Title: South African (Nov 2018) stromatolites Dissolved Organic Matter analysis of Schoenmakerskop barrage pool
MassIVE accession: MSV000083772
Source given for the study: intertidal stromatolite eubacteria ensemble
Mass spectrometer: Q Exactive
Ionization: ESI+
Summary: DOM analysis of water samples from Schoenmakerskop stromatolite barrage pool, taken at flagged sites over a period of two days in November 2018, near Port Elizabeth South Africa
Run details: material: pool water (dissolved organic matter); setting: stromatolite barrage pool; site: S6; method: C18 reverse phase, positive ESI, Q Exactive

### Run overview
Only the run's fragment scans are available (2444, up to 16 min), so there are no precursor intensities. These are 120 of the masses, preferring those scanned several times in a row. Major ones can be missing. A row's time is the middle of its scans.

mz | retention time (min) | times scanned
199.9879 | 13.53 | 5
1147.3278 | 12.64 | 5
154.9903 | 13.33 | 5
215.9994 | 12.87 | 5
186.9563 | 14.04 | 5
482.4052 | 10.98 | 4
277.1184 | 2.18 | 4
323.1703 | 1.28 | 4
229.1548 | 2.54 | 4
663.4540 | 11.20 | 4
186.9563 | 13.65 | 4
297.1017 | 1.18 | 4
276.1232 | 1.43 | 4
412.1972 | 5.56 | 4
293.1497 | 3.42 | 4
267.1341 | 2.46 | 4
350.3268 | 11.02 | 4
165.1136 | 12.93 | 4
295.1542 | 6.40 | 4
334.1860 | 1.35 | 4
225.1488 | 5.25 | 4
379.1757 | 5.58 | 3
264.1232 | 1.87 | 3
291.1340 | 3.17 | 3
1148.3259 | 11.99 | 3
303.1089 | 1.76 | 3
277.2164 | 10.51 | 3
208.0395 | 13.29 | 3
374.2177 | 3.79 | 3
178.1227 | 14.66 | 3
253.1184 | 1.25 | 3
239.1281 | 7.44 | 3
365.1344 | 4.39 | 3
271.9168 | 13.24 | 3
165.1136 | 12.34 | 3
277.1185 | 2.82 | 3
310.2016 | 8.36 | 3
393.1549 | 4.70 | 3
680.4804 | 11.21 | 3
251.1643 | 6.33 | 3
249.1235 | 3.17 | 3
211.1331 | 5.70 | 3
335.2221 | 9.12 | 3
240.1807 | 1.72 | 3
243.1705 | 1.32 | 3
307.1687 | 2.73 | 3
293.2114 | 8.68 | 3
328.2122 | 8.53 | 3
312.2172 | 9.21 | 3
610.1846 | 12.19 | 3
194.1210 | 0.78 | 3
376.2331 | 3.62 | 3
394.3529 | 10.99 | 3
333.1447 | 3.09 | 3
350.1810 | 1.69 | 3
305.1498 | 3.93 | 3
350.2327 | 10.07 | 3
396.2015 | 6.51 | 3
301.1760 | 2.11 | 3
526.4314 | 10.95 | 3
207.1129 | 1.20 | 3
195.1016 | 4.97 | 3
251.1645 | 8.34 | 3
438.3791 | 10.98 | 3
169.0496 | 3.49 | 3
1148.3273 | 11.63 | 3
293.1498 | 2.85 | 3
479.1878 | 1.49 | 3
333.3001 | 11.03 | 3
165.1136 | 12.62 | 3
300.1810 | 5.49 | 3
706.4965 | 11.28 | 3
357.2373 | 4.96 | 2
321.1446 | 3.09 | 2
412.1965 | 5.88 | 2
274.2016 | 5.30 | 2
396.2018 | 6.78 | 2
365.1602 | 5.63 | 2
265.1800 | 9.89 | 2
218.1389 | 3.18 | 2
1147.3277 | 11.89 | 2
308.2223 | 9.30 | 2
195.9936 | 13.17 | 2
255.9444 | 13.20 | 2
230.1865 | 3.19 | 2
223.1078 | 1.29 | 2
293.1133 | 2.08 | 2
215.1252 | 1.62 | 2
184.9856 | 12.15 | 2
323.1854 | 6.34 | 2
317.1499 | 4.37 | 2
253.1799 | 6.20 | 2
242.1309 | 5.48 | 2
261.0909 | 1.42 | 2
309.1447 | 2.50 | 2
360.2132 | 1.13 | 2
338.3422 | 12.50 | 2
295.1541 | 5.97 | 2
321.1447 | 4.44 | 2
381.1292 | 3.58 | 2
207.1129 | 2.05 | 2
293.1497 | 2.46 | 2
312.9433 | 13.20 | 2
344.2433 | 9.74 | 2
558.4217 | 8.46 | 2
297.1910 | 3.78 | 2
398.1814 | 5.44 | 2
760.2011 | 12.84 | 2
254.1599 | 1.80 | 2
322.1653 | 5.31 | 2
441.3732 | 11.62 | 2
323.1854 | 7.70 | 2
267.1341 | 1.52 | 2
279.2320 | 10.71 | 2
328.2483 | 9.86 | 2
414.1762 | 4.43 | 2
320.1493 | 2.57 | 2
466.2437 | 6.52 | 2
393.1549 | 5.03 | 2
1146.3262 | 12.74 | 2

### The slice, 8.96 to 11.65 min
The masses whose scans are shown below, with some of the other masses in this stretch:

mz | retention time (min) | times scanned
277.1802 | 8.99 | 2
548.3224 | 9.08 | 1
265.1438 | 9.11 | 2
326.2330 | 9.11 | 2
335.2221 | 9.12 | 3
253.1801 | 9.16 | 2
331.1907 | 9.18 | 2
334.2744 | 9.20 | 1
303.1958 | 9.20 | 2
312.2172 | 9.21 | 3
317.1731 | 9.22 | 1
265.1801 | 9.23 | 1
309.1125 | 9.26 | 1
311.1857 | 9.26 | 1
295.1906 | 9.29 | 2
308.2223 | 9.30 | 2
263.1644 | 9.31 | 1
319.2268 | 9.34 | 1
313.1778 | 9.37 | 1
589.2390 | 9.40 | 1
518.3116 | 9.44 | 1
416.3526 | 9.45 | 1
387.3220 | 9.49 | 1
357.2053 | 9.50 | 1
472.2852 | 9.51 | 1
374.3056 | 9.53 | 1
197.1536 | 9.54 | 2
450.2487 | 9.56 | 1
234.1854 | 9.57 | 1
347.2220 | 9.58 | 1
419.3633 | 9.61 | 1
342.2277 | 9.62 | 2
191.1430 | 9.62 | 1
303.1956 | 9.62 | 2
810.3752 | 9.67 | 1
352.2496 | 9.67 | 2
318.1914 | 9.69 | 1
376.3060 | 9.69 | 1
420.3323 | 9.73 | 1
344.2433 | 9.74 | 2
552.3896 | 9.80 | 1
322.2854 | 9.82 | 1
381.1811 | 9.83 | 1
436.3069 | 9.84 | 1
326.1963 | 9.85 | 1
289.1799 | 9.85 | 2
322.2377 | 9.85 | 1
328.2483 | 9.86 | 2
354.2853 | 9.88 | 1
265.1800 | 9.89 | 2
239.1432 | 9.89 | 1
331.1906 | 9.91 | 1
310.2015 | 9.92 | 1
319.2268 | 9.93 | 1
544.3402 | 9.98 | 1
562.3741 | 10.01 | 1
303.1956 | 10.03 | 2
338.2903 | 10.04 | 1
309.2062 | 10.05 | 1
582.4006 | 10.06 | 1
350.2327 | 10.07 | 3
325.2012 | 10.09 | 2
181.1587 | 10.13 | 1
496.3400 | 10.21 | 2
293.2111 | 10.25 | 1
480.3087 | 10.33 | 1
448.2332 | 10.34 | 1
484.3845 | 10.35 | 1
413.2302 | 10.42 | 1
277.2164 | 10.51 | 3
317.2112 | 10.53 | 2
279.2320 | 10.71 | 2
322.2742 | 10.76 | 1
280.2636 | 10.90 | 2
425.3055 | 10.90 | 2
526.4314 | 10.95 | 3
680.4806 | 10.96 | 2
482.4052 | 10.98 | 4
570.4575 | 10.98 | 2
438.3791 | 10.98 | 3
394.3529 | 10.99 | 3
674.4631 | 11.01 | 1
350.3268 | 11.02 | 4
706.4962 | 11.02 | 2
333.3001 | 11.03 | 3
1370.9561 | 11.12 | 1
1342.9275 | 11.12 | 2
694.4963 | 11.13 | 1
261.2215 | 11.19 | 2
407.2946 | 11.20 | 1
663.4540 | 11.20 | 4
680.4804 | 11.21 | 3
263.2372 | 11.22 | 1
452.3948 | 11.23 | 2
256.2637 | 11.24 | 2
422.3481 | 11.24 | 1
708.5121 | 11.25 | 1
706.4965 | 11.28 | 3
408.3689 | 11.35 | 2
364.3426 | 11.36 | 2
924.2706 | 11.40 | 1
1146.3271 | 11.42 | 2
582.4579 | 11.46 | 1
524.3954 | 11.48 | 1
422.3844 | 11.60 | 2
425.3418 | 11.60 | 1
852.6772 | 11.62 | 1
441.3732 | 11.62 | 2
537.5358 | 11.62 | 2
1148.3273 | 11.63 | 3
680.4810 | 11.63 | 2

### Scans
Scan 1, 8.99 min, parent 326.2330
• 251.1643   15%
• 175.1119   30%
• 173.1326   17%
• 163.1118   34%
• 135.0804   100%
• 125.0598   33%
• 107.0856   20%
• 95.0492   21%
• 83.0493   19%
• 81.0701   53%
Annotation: Ion formula C18H32NO4+; adduct and structure open. Confidence 0.99.
Peak formulas, by exact mass:
- m/z 81.0701 C6H9+
- m/z 83.0493 C5H7O+
- m/z 95.0492 C6H7O+
- m/z 107.0856 C8H11+
- m/z 125.0598 C7H9O2+
- m/z 163.1118 C11H15O+
- m/z 173.1326 C13H17+
- m/z 175.1119 C12H15O+
- m/z 251.1643 C15H23O3+ (C3H9NO lost)

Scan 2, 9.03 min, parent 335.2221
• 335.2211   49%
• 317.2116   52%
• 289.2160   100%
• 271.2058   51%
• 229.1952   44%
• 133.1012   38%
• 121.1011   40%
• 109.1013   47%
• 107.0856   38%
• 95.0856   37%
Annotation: Level 3: related to the [M+H-2H2O]+ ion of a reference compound, CC1CCC2(CO)C(C(=O)O)=CCCC2C1(C)CCC(CO)CCO, with +O (+15.9949 Da). 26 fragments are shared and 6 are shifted. Ion formula C20H31O4+. Treat the relationship as a lead only.
Peak formulas, by exact mass:
- m/z 95.0856 C7H11+
- m/z 107.0856 C8H11+
- m/z 109.1013 C8H13+
- m/z 229.1952 C17H25+
- m/z 271.2058 C19H27O+ (CH2O2 + H2O lost)
- m/z 289.2160 C19H29O2+ (CH2O2 lost)
- m/z 317.2116 C20H29O3+ (H2O lost)
- m/z 335.2211 C20H31O4+ (precursor)

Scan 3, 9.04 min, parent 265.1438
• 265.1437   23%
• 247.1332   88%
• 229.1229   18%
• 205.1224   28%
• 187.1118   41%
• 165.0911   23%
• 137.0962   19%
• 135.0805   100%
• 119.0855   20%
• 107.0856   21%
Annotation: Ion formula C15H21O4+; adduct and structure open. Confidence 1.00.
Peak formulas, by exact mass:
- m/z 107.0856 C8H11+
- m/z 119.0855 C9H11+
- m/z 137.0962 C9H13O+
- m/z 165.0911 C10H13O2+
- m/z 187.1118 C13H15O+ (C2H6O3 lost)
- m/z 205.1224 C13H17O2+ (C2H4O2 lost)
- m/z 229.1229 C15H17O2+ (2 H2O lost)
- m/z 247.1332 C15H19O3+ (H2O lost)
- m/z 265.1437 C15H21O4+ (precursor)

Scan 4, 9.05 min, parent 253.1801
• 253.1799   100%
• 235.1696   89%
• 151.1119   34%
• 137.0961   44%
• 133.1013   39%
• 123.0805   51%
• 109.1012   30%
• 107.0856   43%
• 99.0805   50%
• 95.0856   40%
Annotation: Likely formula C15H24O3 ([M+H]+, ion C15H25O3+). Confidence 0.93.
Peak formulas, by exact mass:
- m/z 95.0856 C7H11+
- m/z 99.0805 C6H11O+
- m/z 107.0856 C8H11+
- m/z 109.1012 C8H13+
- m/z 137.0961 C9H13O+
- m/z 151.1119 C10H15O+
- m/z 235.1696 C15H23O2+ (H2O lost)
- m/z 253.1799 C15H25O3+ (precursor)
Candidates for C15H24O3 [M+H]+, with the chance of each:
- 9-(3,5-dimethylfuran-2-yl)-nonanoic acid, Cc1cc(C)c(CCCCCCCCC(=O)O)o1, p=0.08
- 3-Methyl-5-propyl-2-furanheptanoic acid, CCCc1cc(C)c(CCCCCCC(=O)O)o1, p=0.04
- none of these, p=0.88

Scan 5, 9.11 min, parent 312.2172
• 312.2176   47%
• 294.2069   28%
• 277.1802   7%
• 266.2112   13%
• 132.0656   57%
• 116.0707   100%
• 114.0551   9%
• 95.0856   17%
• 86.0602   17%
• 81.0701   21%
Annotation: Ion formula C17H30NO4+; adduct and structure open. Confidence 1.00. Class: Carboxylic acids and derivatives.
Peak formulas, by exact mass:
- m/z 81.0701 C6H9+
- m/z 86.0602 C4H8NO+
- m/z 95.0856 C7H11+
- m/z 114.0551 C5H8NO2+
- m/z 116.0707 C5H10NO2+
- m/z 132.0656 C5H10NO3+
- m/z 266.2112 C16H28NO2+ (CH2O2 lost)
- m/z 277.1802 C17H25O3+ (H2O + NH3 lost)
- m/z 294.2069 C17H28NO3+ (H2O lost)
- m/z 312.2176 C17H30NO4+ (precursor)

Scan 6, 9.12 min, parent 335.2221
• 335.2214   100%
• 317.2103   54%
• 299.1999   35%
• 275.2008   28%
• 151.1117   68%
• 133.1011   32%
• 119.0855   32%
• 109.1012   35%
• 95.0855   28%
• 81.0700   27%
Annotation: Level 3: related to the [M+H]+ ion of 6-Oxocativic acid, CC1=CC(=O)C2C(C)(C)CCCC2(C)C1CCC(C)CC(=O)O, with +O -H2 (+13.9793 Da). 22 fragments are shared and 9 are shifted. So [M+H]+ of C20H30O4. The scaffold is a hypothesis.
Peak formulas, by exact mass:
- m/z 81.0700 C6H9+
- m/z 95.0855 C7H11+
- m/z 109.1012 C8H13+
- m/z 119.0855 C9H11+
- m/z 151.1117 C10H15O+
- m/z 299.1999 C20H27O2+ (2 H2O lost)
- m/z 317.2103 C20H29O3+ (H2O lost)
- m/z 335.2214 C20H31O4+ (precursor)

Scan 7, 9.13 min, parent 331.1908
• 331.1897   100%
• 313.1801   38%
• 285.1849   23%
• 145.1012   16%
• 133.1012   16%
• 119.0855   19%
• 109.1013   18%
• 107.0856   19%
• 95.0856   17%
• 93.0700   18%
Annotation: Ion formula C20H27O4+; adduct and structure open. Confidence 1.00.
Peak formulas, by exact mass:
- m/z 93.0700 C7H9+
- m/z 95.0856 C7H11+
- m/z 107.0856 C8H11+
- m/z 109.1013 C8H13+
- m/z 119.0855 C9H11+
- m/z 145.1012 C11H13+
- m/z 285.1849 C19H25O2+ (CH2O2 lost)
- m/z 313.1801 C20H25O3+ (H2O lost)
- m/z 331.1897 C20H27O4+ (precursor)

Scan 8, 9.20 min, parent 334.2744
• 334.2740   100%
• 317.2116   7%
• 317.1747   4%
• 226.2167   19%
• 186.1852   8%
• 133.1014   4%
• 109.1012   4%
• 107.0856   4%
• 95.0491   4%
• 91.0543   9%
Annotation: Ion formula C21H36NO2+; adduct and structure open. Confidence 1.00.
Peak formulas, by exact mass:
- m/z 91.0543 C7H7+
- m/z 95.0491 C6H7O+
- m/z 107.0856 C8H11+
- m/z 109.1012 C8H13+
- m/z 186.1852 C11H24NO+
- m/z 226.2167 C14H28NO+
- m/z 334.2740 C21H36NO2+ (precursor)

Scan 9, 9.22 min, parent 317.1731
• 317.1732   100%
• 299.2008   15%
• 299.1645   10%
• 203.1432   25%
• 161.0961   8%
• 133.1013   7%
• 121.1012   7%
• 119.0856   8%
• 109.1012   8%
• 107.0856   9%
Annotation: Small ions: 119.0856 C9H11+, 109.1012 C8H13+, 107.0856 C8H11+.

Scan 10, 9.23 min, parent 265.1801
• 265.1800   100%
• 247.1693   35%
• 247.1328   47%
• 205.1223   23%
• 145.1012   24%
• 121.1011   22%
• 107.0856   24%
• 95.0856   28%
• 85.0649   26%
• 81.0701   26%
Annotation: Ion formula C16H25O3+; adduct and structure open. Confidence 1.00.
Peak formulas, by exact mass:
- m/z 81.0701 C6H9+
- m/z 85.0649 C5H9O+
- m/z 95.0856 C7H11+
- m/z 107.0856 C8H11+
- m/z 145.1012 C11H13+
- m/z 205.1223 C13H17O2+ (C3H8O lost)
- m/z 247.1693 C16H23O2+ (H2O lost)
- m/z 265.1800 C16H25O3+ (precursor)

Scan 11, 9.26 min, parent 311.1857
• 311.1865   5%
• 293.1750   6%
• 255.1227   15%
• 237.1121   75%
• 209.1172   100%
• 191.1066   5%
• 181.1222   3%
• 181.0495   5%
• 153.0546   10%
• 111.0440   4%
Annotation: Likely formula C17H26O5 ([M+H]+, ion C17H27O5+). Confidence 0.83.
Peak formulas, by exact mass:
- m/z 111.0440 C6H7O2+
- m/z 153.0546 C8H9O3+
- m/z 181.0495 C9H9O4+
- m/z 191.1066 C12H15O2+
- m/z 209.1172 C12H17O3+
- m/z 237.1121 C13H17O4+ (C4H10O lost)
- m/z 255.1227 C13H19O5+ (C4H8 lost)
- m/z 293.1750 C17H25O4+ (H2O lost)
- m/z 311.1865 C17H27O5+ (precursor)

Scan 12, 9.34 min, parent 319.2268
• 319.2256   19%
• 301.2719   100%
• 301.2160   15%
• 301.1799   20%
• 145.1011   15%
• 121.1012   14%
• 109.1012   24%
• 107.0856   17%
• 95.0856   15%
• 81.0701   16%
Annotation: Ion formula C20H31O3+; adduct and structure open. Confidence 1.00.
Peak formulas, by exact mass:
- m/z 81.0701 C6H9+
- m/z 95.0856 C7H11+
- m/z 107.0856 C8H11+
- m/z 109.1012 C8H13+
- m/z 145.1011 C11H13+
- m/z 301.2160 C20H29O2+ (H2O lost)
- m/z 319.2256 C20H31O3+ (precursor)

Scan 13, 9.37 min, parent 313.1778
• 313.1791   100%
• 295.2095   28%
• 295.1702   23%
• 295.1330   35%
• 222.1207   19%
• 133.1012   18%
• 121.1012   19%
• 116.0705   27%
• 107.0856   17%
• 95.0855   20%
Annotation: Ion formula C18H26NaO3+; adduct and structure open. Another ion of the same compound would help confirm this. Confidence 0.97.
Peak formulas, by exact mass:
- m/z 95.0855 C7H11+
- m/z 107.0856 C8H11+
- m/z 313.1791 C18H26NaO3+ (precursor)

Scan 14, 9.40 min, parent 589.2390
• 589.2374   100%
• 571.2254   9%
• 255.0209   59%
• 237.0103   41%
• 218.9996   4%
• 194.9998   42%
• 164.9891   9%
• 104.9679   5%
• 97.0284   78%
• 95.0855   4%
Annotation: Small ions: 97.0284 C5H5O2+, 95.0855 C7H11+.

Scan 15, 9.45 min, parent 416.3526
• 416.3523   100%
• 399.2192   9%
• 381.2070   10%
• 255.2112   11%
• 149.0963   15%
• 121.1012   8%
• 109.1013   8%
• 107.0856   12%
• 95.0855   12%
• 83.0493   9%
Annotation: Ion formula C27H46NO2+; adduct and structure open. Confidence 1.00.
Peak formulas, by exact mass:
- m/z 83.0493 C5H7O+
- m/z 95.0855 C7H11+
- m/z 107.0856 C8H11+
- m/z 109.1013 C8H13+
- m/z 149.0963 C10H13O+
- m/z 255.2112 C19H27+
- m/z 416.3523 C27H46NO2+ (precursor)

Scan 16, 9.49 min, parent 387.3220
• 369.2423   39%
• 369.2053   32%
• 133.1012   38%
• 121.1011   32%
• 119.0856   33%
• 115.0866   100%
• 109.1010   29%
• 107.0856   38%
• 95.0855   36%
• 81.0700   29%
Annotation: [M+H]+ of C21H42N2O4; a weak lead is 3-hydroxyhexadecanoyl ornithine, CCCCCCCCCCCCCC(O)CC(=O)NC(CCCN)C(=O)O or something close to it. A better scan would help confirm this. Confidence 0.55.
Peak formulas, by exact mass:
- m/z 81.0700 C6H9+
- m/z 95.0855 C7H11+
- m/z 107.0856 C8H11+
- m/z 109.1010 C8H13+
- m/z 115.0866 C5H11N2O+
- m/z 119.0856 C9H11+

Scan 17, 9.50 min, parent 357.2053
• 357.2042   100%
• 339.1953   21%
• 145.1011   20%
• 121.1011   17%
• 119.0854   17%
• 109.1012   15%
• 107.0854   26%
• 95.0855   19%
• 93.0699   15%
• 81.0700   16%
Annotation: Best ion formula, uncertain: C20H30NaO4+. Another ion of the same compound would help confirm this. Confidence 0.86.
Peak formulas, by exact mass:
- m/z 81.0700 C6H9+
- m/z 93.0699 C7H9+
- m/z 95.0855 C7H11+
- m/z 107.0854 C8H11+
- m/z 109.1012 C8H13+
- m/z 119.0854 C9H11+
- m/z 145.1011 C11H13+
- m/z 357.2042 C20H30NaO4+ (precursor)

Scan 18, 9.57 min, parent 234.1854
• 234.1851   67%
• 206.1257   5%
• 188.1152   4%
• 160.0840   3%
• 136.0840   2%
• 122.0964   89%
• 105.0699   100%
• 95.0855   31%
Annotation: Likely formula C15H23NO ([M+H]+, ion C15H24NO+). Confidence 0.98. Class: Fatty Acyls.
Peak formulas, by exact mass:
- m/z 95.0855 C7H11+
- m/z 105.0699 C8H9+
- m/z 122.0964 C8H12N+
- m/z 234.1851 C15H24NO+ (precursor)

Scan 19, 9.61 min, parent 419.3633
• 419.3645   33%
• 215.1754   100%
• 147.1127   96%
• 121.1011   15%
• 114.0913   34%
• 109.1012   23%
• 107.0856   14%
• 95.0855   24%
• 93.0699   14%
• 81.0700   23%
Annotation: Likely formula C26H46N2O2 ([M+H]+, ion C26H47N2O2+). Confidence 0.85.
Peak formulas, by exact mass:
- m/z 81.0700 C6H9+
- m/z 93.0699 C7H9+
- m/z 95.0855 C7H11+
- m/z 107.0856 C8H11+
- m/z 109.1012 C8H13+
- m/z 114.0913 C6H12NO+
- m/z 147.1127 C6H15N2O2+
- m/z 215.1754 C11H23N2O2+
- m/z 419.3645 C26H47N2O2+ (precursor)

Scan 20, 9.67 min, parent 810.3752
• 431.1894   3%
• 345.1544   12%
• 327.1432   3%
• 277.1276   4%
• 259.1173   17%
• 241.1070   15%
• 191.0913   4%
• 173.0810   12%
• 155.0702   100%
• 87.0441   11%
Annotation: Likely CC(O)CC(=O)OC(C)CC(=O)OC(C)CC(=O)OC(C)CC(=O)OC(C)CC(=O)OC(C)CC(=O)OC(C)CC(=O)OC(C)CC(=O)OC(C)CC(=O)O (C36H56O19, [M+NH4]+). Confidence 0.74. Class: Carboxylic acids and derivatives.
Peak formulas, by exact mass:
- m/z 87.0441 C4H7O2+
- m/z 155.0702 C8H11O3+
- m/z 173.0810 C8H13O4+
- m/z 241.1070 C12H17O5+
- m/z 259.1173 C12H19O6+
- m/z 345.1544 C16H25O8+
Candidates for C36H56O19 [M+NH4]+, with the chance of each:
- CC(O)CC(=O)OC(C)CC(=O)OC(C)CC(=O)OC(C)CC(=O)OC(C)CC(=O)OC(C)CC(=O)OC(C)CC(=O)OC(C)CC(=O)OC(C)CC(=O)O, p=0.74
- none of these, p=0.26

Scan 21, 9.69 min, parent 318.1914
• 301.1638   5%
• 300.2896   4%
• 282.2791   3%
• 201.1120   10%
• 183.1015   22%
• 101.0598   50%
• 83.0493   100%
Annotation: Ion formula C15H28NO6+; adduct and structure open. Confidence 1.00.
Peak formulas, by exact mass:
- m/z 83.0493 C5H7O+
- m/z 101.0598 C5H9O2+
- m/z 183.1015 C10H15O3+
- m/z 201.1120 C10H17O4+
- m/z 301.1638 C15H25O6+ (NH3 lost)

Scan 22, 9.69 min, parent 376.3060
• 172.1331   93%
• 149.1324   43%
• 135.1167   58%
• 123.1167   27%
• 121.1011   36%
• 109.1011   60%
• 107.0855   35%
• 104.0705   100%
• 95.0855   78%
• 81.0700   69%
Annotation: Best ion formula, uncertain: C20H42NO5+. Confidence 0.80.
Peak formulas, by exact mass:
- m/z 81.0700 C6H9+
- m/z 95.0855 C7H11+
- m/z 107.0855 C8H11+
- m/z 109.1011 C8H13+
- m/z 123.1167 C9H15+
- m/z 135.1167 C10H15+
- m/z 149.1324 C11H17+
- m/z 172.1331 C9H18NO2+

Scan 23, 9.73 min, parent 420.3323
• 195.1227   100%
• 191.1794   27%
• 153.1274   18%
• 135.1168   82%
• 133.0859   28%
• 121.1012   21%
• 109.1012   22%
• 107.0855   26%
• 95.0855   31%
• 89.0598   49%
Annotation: Likely formula C22H42O6 ([M+NH4]+, ion C22H46NO6+). Confidence 0.91.
Peak formulas, by exact mass:
- m/z 95.0855 C7H11+
- m/z 107.0855 C8H11+
- m/z 109.1012 C8H13+
- m/z 135.1168 C10H15+
- m/z 153.1274 C10H17O+
- m/z 191.1794 C14H23+
- m/z 195.1227 C8H19O5+

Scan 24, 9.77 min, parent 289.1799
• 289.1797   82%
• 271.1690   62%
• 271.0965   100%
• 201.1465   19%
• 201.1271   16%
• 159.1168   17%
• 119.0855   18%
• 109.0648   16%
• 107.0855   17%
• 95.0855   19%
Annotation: Ion formula C18H25O3+; adduct and structure open. Confidence 1.00.
Peak formulas, by exact mass:
- m/z 95.0855 C7H11+
- m/z 107.0855 C8H11+
- m/z 109.0648 C7H9O+
- m/z 119.0855 C9H11+
- m/z 159.1168 C12H15+
- m/z 201.1271 C14H17O+ (C4H8O2 lost)
- m/z 271.1690 C18H23O2+ (H2O lost)
- m/z 289.1797 C18H25O3+ (precursor)

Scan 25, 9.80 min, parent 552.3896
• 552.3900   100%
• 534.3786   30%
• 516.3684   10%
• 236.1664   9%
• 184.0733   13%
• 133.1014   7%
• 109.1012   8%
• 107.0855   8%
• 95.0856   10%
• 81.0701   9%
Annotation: Losses from the precursor: H2O to 534.3786, 2 H2O to 516.3684. Small ions: 109.1012 C8H13+, 107.0855 C8H11+, 95.0856 C7H11+, 81.0701 C6H9+.

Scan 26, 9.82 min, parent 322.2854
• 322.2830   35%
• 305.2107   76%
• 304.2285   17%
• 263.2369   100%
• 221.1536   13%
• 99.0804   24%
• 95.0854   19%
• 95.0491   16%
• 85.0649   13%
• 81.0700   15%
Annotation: Ion formula C19H36N3O+; adduct and structure open. A better scan would help confirm this. Confidence 0.93.
Peak formulas, by exact mass:
- m/z 81.0700 C6H9+
- m/z 85.0649 C5H9O+
- m/z 95.0491 C6H7O+
- m/z 95.0854 C7H11+
- m/z 99.0804 C6H11O+
- m/z 263.2369 C18H31O+ (CH5N3 lost)
- m/z 322.2830 C19H36N3O+ (precursor)

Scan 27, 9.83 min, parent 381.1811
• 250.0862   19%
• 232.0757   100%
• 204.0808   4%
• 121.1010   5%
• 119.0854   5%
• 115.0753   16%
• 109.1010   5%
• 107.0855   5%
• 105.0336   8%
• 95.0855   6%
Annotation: [M+NH4]+ of C22H21NO4; a weak lead is CCC(COC(=O)C(C#N)=C(c1ccccc1)c1ccccc1)CC(=O)O or something close to it. Confidence 0.50.
Peak formulas, by exact mass:
- m/z 95.0855 C7H11+
- m/z 105.0336 C7H5O+
- m/z 107.0855 C8H11+
- m/z 109.1010 C8H13+
- m/z 115.0753 C6H11O2+
- m/z 119.0854 C9H11+
- m/z 204.0808 C15H10N+
- m/z 232.0757 C16H10NO+
- m/z 250.0862 C16H12NO2+
Candidates for C22H21NO4 [M+NH4]+, with the chance of each:
- CCC(COC(=O)C(C#N)=C(c1ccccc1)c1ccccc1)CC(=O)O, p=0.13
- 4-acetyloxybutyl 2-cyano-3,3-diphenylprop-2-enoate, CC(=O)OCCCCOC(=O)C(C#N)=C(c1ccccc1)c1ccccc1, p=0.06
- none of these, p=0.81

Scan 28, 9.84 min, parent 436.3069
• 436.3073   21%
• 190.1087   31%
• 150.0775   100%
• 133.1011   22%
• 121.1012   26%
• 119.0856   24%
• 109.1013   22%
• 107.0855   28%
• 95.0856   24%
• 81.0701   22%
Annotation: Likely formula C26H38N5O ([M]+, ion C26H38N5O+). Confidence 0.78.
Peak formulas, by exact mass:
- m/z 81.0701 C6H9+
- m/z 95.0856 C7H11+
- m/z 107.0855 C8H11+
- m/z 109.1013 C8H13+
- m/z 119.0856 C9H11+
- m/z 150.0775 C6H8N5+
- m/z 190.1087 C9H12N5+
- m/z 436.3073 C26H38N5O+ (precursor)

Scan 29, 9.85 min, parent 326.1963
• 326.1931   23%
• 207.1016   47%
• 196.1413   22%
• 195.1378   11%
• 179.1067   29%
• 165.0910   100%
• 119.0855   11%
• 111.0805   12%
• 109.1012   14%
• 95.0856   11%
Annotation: Best ion formula, uncertain: C17H28NO5+. Confidence 0.79.
Peak formulas, by exact mass:
- m/z 95.0856 C7H11+
- m/z 109.1012 C8H13+
- m/z 111.0805 C7H11O+
- m/z 119.0855 C9H11+
- m/z 165.0910 C10H13O2+
- m/z 179.1067 C11H15O2+
- m/z 195.1378 C12H19O2+
- m/z 207.1016 C12H15O3+
- m/z 326.1931 C17H28NO5+ (precursor)

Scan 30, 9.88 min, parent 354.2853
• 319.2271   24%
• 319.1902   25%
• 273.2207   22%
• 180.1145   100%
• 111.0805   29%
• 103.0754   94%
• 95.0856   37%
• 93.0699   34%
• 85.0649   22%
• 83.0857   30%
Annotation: Best ion formula, uncertain: C17H40NO6+. This spectrum alone may not be enough to confirm it. Confidence 0.53.
Peak formulas, by exact mass:
- m/z 83.0857 C6H11+
- m/z 85.0649 C5H9O+
- m/z 93.0699 C7H9+
- m/z 95.0856 C7H11+
- m/z 103.0754 C5H11O2+
- m/z 111.0805 C7H11O+
- m/z 180.1145 C11H16O2+•
Candidates for C17H36O6 [M+NH4]+, with the chance of each:
- CCCCOCCOCCOCOCCOCCOCCCC, p=0.22
- CC(C)COCCOCCOCOCCOCCOCC(C)C, p=0.05
- none of these, p=0.73

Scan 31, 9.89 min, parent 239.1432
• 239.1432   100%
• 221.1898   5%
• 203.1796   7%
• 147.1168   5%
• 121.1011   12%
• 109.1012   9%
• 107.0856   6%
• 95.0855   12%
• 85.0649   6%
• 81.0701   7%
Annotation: Best ion formula, uncertain: C17H19O+. Confidence 0.75.
Peak formulas, by exact mass:
- m/z 81.0701 C6H9+
- m/z 85.0649 C5H9O+
- m/z 95.0855 C7H11+
- m/z 107.0856 C8H11+
- m/z 109.1012 C8H13+
- m/z 147.1168 C11H15+ (C6H4O lost)
- m/z 239.1432 C17H19O+ (precursor)

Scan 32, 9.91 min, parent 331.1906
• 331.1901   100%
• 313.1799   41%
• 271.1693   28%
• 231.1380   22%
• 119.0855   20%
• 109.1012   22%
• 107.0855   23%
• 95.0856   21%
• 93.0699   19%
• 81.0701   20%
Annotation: Losses from the precursor: H2O to 313.1799, C2H4O2 to 271.1693. Small ions: 119.0855 C9H11+, 109.1012 C8H13+, 107.0855 C8H11+, 95.0856 C7H11+, 93.0699 C7H9+, 81.0701 C6H9+.

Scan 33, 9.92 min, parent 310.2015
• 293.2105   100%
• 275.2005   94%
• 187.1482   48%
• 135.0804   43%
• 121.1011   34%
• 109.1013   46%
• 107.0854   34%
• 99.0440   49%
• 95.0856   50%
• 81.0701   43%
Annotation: Ion formula C17H28NO4+; adduct and structure open. Confidence 0.98.
Peak formulas, by exact mass:
- m/z 81.0701 C6H9+
- m/z 95.0856 C7H11+
- m/z 99.0440 C5H7O2+
- m/z 107.0854 C8H11+
- m/z 109.1013 C8H13+
- m/z 187.1482 C14H19+

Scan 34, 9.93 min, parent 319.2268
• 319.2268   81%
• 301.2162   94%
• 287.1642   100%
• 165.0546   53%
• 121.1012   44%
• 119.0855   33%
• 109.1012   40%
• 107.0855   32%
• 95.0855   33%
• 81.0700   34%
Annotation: Ion formula C20H31O3+; adduct and structure open. Confidence 1.00.
Peak formulas, by exact mass:
- m/z 81.0700 C6H9+
- m/z 95.0855 C7H11+
- m/z 107.0855 C8H11+
- m/z 109.1012 C8H13+
- m/z 119.0855 C9H11+
- m/z 165.0546 C9H9O3+
- m/z 301.2162 C20H29O2+ (H2O lost)
- m/z 319.2268 C20H31O3+ (precursor)

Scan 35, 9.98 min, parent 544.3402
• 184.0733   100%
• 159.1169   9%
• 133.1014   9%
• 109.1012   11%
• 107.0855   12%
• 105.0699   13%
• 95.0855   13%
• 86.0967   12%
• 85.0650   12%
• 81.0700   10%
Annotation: lysophosphatidylcholine; LPC 20:4; C28H50NO7P; [M+H]+.
Peak formulas, by exact mass:
- m/z 81.0700 C6H9+
- m/z 85.0650 C5H9O+
- m/z 86.0967 C5H12N+
- m/z 95.0855 C7H11+
- m/z 105.0699 C8H9+
- m/z 107.0855 C8H11+
- m/z 109.1012 C8H13+
- m/z 159.1169 C12H15+
- m/z 184.0733 C5H15NO4P+

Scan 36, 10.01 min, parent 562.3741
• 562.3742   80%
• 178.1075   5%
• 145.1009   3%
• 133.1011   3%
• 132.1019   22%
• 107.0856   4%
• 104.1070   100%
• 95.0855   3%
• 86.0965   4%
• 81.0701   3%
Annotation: [M+H]+ of C32H51NO7; a weak lead is LDGCC 22:6, CCC=CCC=CCC=CCC=CCC=CCC=CCCC(=O)OCC(O)COC(OCC[N+](C)(C)C)C(=O)[O-] or something close to it. Confidence 0.64.
Peak formulas, by exact mass:
- m/z 86.0965 C5H12N+
- m/z 104.1070 C5H14NO+
- m/z 132.1019 C6H14NO2+
- m/z 178.1075 C7H16NO4+
- m/z 562.3742 C32H52NO7+ (precursor)

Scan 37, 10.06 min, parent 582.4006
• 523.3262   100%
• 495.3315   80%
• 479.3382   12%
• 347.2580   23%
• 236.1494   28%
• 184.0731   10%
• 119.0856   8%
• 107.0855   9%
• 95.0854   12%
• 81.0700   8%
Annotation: Candidate ion formulas, none certain: C32H56NO8+ 0.84. Top candidate: [M+NH4]+ of C32H52O8. Assuming C32H56NO8+: peaks explained: 523.3262 C29H47O8+, 495.3315 C28H47O7+, 479.3382 C28H47O6+, 347.2580 C22H35O3+, 236.1494 C10H22NO5+, 119.0856 C9H11+, 107.0855 C8H11+, 95.0854 C7H11+, 81.0700 C6H9+. Losses from the precursor: C3H9N to 523.3262.

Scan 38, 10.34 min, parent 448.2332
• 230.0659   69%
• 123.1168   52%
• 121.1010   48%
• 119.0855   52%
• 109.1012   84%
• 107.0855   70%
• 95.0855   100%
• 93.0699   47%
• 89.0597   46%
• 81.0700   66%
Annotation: Best ion formula, uncertain: C24H34NO7+. Confidence 0.77.
Peak formulas, by exact mass:
- m/z 81.0700 C6H9+
- m/z 93.0699 C7H9+
- m/z 95.0855 C7H11+
- m/z 107.0855 C8H11+
- m/z 109.1012 C8H13+
- m/z 119.0855 C9H11+
- m/z 123.1168 C9H15+
- m/z 230.0659 C9H12NO6+

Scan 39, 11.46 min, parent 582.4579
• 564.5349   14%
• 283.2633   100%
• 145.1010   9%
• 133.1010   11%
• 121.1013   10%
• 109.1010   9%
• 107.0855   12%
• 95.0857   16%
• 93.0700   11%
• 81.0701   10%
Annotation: Likely formula C30H60O9 ([M+NH4]+, ion C30H64NO9+). A better scan would help confirm this. Confidence 0.92.
Peak formulas, by exact mass:
- m/z 81.0701 C6H9+
- m/z 93.0700 C7H9+
- m/z 95.0857 C7H11+
- m/z 107.0855 C8H11+
- m/z 109.1010 C8H13+
- m/z 145.1010 C11H13+
- m/z 283.2633 C18H35O2+
Candidates for C30H60O9 [M+NH4]+, with the chance of each:
- CCCCCCCCCCCCCCCC(=O)OCCOCCOCCOCCOCCOCCOCCO, p=0.47
- none of these, p=0.53

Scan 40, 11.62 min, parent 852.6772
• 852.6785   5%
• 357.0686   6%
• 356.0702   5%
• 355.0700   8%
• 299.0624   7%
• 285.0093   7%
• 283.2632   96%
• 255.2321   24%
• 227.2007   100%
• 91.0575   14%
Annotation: Likely CCCCCCCCCCCCCCCC(=O)OCCOCCOCCOCCOCCOCCOCCOCCOCCOC(=O)CCCCCCCCCCC or a close isomer (C46H90O12, [M+NH4]+). Confidence 0.75.
Peak formulas, by exact mass:
- m/z 227.2007 C14H27O2+
- m/z 255.2321 C16H31O2+
- m/z 283.2632 C18H35O2+
- m/z 852.6785 C46H94NO12+ (precursor)

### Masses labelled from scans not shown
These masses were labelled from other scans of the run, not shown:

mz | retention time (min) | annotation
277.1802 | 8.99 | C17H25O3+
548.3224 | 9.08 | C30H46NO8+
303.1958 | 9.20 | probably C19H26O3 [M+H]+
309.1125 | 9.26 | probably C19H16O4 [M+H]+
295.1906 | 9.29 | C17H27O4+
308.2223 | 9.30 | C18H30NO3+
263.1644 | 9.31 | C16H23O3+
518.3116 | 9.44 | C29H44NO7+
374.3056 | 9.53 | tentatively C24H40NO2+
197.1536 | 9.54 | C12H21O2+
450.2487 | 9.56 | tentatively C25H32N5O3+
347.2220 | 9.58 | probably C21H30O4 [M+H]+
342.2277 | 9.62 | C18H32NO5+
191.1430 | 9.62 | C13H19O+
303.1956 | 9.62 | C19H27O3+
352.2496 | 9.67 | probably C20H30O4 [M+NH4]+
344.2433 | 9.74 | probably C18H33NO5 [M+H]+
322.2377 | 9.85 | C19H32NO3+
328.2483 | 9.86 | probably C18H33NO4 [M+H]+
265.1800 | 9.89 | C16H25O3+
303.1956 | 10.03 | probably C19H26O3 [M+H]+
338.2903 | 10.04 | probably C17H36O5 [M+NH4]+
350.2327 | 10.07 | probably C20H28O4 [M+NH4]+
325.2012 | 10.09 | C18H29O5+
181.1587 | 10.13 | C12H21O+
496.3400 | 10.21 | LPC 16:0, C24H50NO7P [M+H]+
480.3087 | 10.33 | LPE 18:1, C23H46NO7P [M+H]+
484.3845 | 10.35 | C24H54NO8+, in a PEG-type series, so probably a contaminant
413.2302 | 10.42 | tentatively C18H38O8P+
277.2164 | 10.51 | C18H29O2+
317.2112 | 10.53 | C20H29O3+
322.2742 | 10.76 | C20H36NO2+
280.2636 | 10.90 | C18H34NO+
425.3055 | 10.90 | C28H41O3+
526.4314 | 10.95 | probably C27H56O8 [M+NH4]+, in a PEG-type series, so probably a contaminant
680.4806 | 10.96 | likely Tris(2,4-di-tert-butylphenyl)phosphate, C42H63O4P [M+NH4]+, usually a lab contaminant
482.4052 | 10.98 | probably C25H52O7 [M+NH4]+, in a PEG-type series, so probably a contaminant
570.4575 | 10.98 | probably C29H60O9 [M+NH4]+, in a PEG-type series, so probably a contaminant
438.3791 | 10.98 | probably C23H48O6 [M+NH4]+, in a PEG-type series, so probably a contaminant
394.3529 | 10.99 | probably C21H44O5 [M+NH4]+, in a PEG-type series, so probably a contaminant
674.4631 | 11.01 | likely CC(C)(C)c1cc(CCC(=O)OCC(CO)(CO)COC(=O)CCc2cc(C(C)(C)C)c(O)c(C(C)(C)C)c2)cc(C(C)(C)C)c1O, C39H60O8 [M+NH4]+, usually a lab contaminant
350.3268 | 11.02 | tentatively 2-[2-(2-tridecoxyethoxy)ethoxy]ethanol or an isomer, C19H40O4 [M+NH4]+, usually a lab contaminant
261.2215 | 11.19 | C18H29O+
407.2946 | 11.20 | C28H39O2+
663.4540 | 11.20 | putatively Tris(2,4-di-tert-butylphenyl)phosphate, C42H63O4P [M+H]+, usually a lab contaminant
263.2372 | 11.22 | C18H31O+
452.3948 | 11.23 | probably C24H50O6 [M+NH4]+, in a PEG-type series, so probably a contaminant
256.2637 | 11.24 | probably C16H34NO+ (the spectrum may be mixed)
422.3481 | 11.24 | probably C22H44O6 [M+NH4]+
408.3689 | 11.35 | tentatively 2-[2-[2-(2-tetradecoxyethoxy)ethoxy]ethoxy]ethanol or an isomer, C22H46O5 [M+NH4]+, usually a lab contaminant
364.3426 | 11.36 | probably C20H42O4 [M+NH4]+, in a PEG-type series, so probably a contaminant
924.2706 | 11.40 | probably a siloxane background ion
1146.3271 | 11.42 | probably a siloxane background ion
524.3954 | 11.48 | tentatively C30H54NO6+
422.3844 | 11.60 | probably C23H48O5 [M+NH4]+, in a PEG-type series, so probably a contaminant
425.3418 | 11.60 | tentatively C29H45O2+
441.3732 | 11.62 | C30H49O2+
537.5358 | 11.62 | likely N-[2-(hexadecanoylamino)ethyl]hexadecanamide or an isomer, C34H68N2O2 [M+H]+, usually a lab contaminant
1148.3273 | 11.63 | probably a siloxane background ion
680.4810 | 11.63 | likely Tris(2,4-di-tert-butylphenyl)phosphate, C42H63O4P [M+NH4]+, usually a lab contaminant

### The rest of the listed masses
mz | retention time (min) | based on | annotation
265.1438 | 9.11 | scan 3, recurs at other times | C15H21O4+ (perhaps background, or a peak's tail)
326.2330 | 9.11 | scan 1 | C18H32NO4+
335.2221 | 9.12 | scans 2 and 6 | probably C20H30O4 [M+H]+
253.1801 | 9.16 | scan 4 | probably C15H24O3 [M+H]+
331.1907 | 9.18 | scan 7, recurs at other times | C20H27O4+ (perhaps background, or a peak's tail)
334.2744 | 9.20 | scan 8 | C21H36NO2+
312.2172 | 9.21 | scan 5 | C17H30NO4+
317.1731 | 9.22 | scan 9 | unlabelled
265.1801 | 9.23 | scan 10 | C16H25O3+
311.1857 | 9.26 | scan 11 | probably C17H26O5 [M+H]+
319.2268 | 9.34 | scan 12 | C20H31O3+
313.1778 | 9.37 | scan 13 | probably C18H26NaO3+
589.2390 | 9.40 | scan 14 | unlabelled
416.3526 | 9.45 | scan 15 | C27H46NO2+
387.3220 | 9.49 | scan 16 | tentatively 3-hydroxyhexadecanoyl ornithine or an isomer, C21H42N2O4 [M+H]+
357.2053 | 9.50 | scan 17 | tentatively C20H30NaO4+
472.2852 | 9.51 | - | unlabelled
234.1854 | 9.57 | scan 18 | probably C15H23NO [M+H]+
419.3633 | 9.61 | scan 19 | probably C26H46N2O2 [M+H]+
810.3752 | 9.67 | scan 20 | likely CC(O)CC(=O)OC(C)CC(=O)OC(C)CC(=O)OC(C)CC(=O)OC(C)CC(=O)OC(C)CC(=O)OC(C)CC(=O)OC(C)CC(=O)OC(C)CC(=O)O, C36H56O19 [M+NH4]+, usually a lab contaminant
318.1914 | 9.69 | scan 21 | C15H28NO6+
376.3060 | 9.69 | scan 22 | tentatively C20H42NO5+
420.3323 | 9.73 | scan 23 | probably C22H42O6 [M+NH4]+
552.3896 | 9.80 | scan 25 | unlabelled
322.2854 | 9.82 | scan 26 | probably C19H36N3O+
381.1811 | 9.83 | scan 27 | tentatively CCC(COC(=O)C(C#N)=C(c1ccccc1)c1ccccc1)CC(=O)O or an isomer, C22H21NO4 [M+NH4]+, usually a lab contaminant
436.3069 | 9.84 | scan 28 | probably C26H38N5O [M]+
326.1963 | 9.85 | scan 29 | tentatively C17H28NO5+
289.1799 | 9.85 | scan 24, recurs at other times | C18H25O3+ (perhaps background, or a peak's tail)
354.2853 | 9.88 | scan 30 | tentatively C17H40NO6+
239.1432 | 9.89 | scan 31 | tentatively C17H19O+
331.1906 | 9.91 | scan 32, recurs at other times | unlabelled (perhaps background, or a peak's tail)
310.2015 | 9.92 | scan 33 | C17H28NO4+
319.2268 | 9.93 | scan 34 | C20H31O3+
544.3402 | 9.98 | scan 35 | LPC 20:4, C28H50NO7P [M+H]+
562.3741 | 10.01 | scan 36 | tentatively LDGCC 22:6 or an isomer, C32H51NO7 [M+H]+
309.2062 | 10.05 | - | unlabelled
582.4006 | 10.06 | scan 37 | unlabelled
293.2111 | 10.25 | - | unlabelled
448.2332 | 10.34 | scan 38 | tentatively C24H34NO7+
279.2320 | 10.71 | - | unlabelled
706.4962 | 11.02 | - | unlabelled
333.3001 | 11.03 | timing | probably [M+H]+ of the molecule that gives 350.3268 (tentatively 2-[2-(2-tridecoxyethoxy)ethoxy]ethanol or an isomer), usually a lab contaminant
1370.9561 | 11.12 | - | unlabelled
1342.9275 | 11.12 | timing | probably [2M+NH4]+ of the molecule that gives 663.4540 (putatively Tris(2,4-di-tert-butylphenyl)phosphate), usually a lab contaminant
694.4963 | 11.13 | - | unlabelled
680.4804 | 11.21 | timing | probably [M+NH4]+ of the molecule that gives 663.4540 (putatively Tris(2,4-di-tert-butylphenyl)phosphate), usually a lab contaminant
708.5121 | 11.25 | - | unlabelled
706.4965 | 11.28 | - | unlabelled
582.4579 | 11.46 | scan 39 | probably C30H60O9 [M+NH4]+
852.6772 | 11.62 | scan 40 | likely CCCCCCCCCCCCCCCC(=O)OCCOCCOCCOCCOCCOCCOCCOCCOCCOC(=O)CCCCCCCCCCC or an isomer, C46H90O12 [M+NH4]+, usually a lab contaminant

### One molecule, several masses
- At 11.02 min, 2 masses probably come from one molecule, tentatively 2-[2-(2-tridecoxyethoxy)ethoxy]ethanol or an isomer (C19H40O4), usually a lab contaminant: 350.3268 [M+NH4]+ and 333.3001 [M+H]+.
- At 11.20 min, 3 masses probably come from one molecule, putatively Tris(2,4-di-tert-butylphenyl)phosphate (C42H63O4P), usually a lab contaminant: 663.4540 [M+H]+, 680.4804 [M+NH4]+ and 1342.9275 [2M+NH4]+.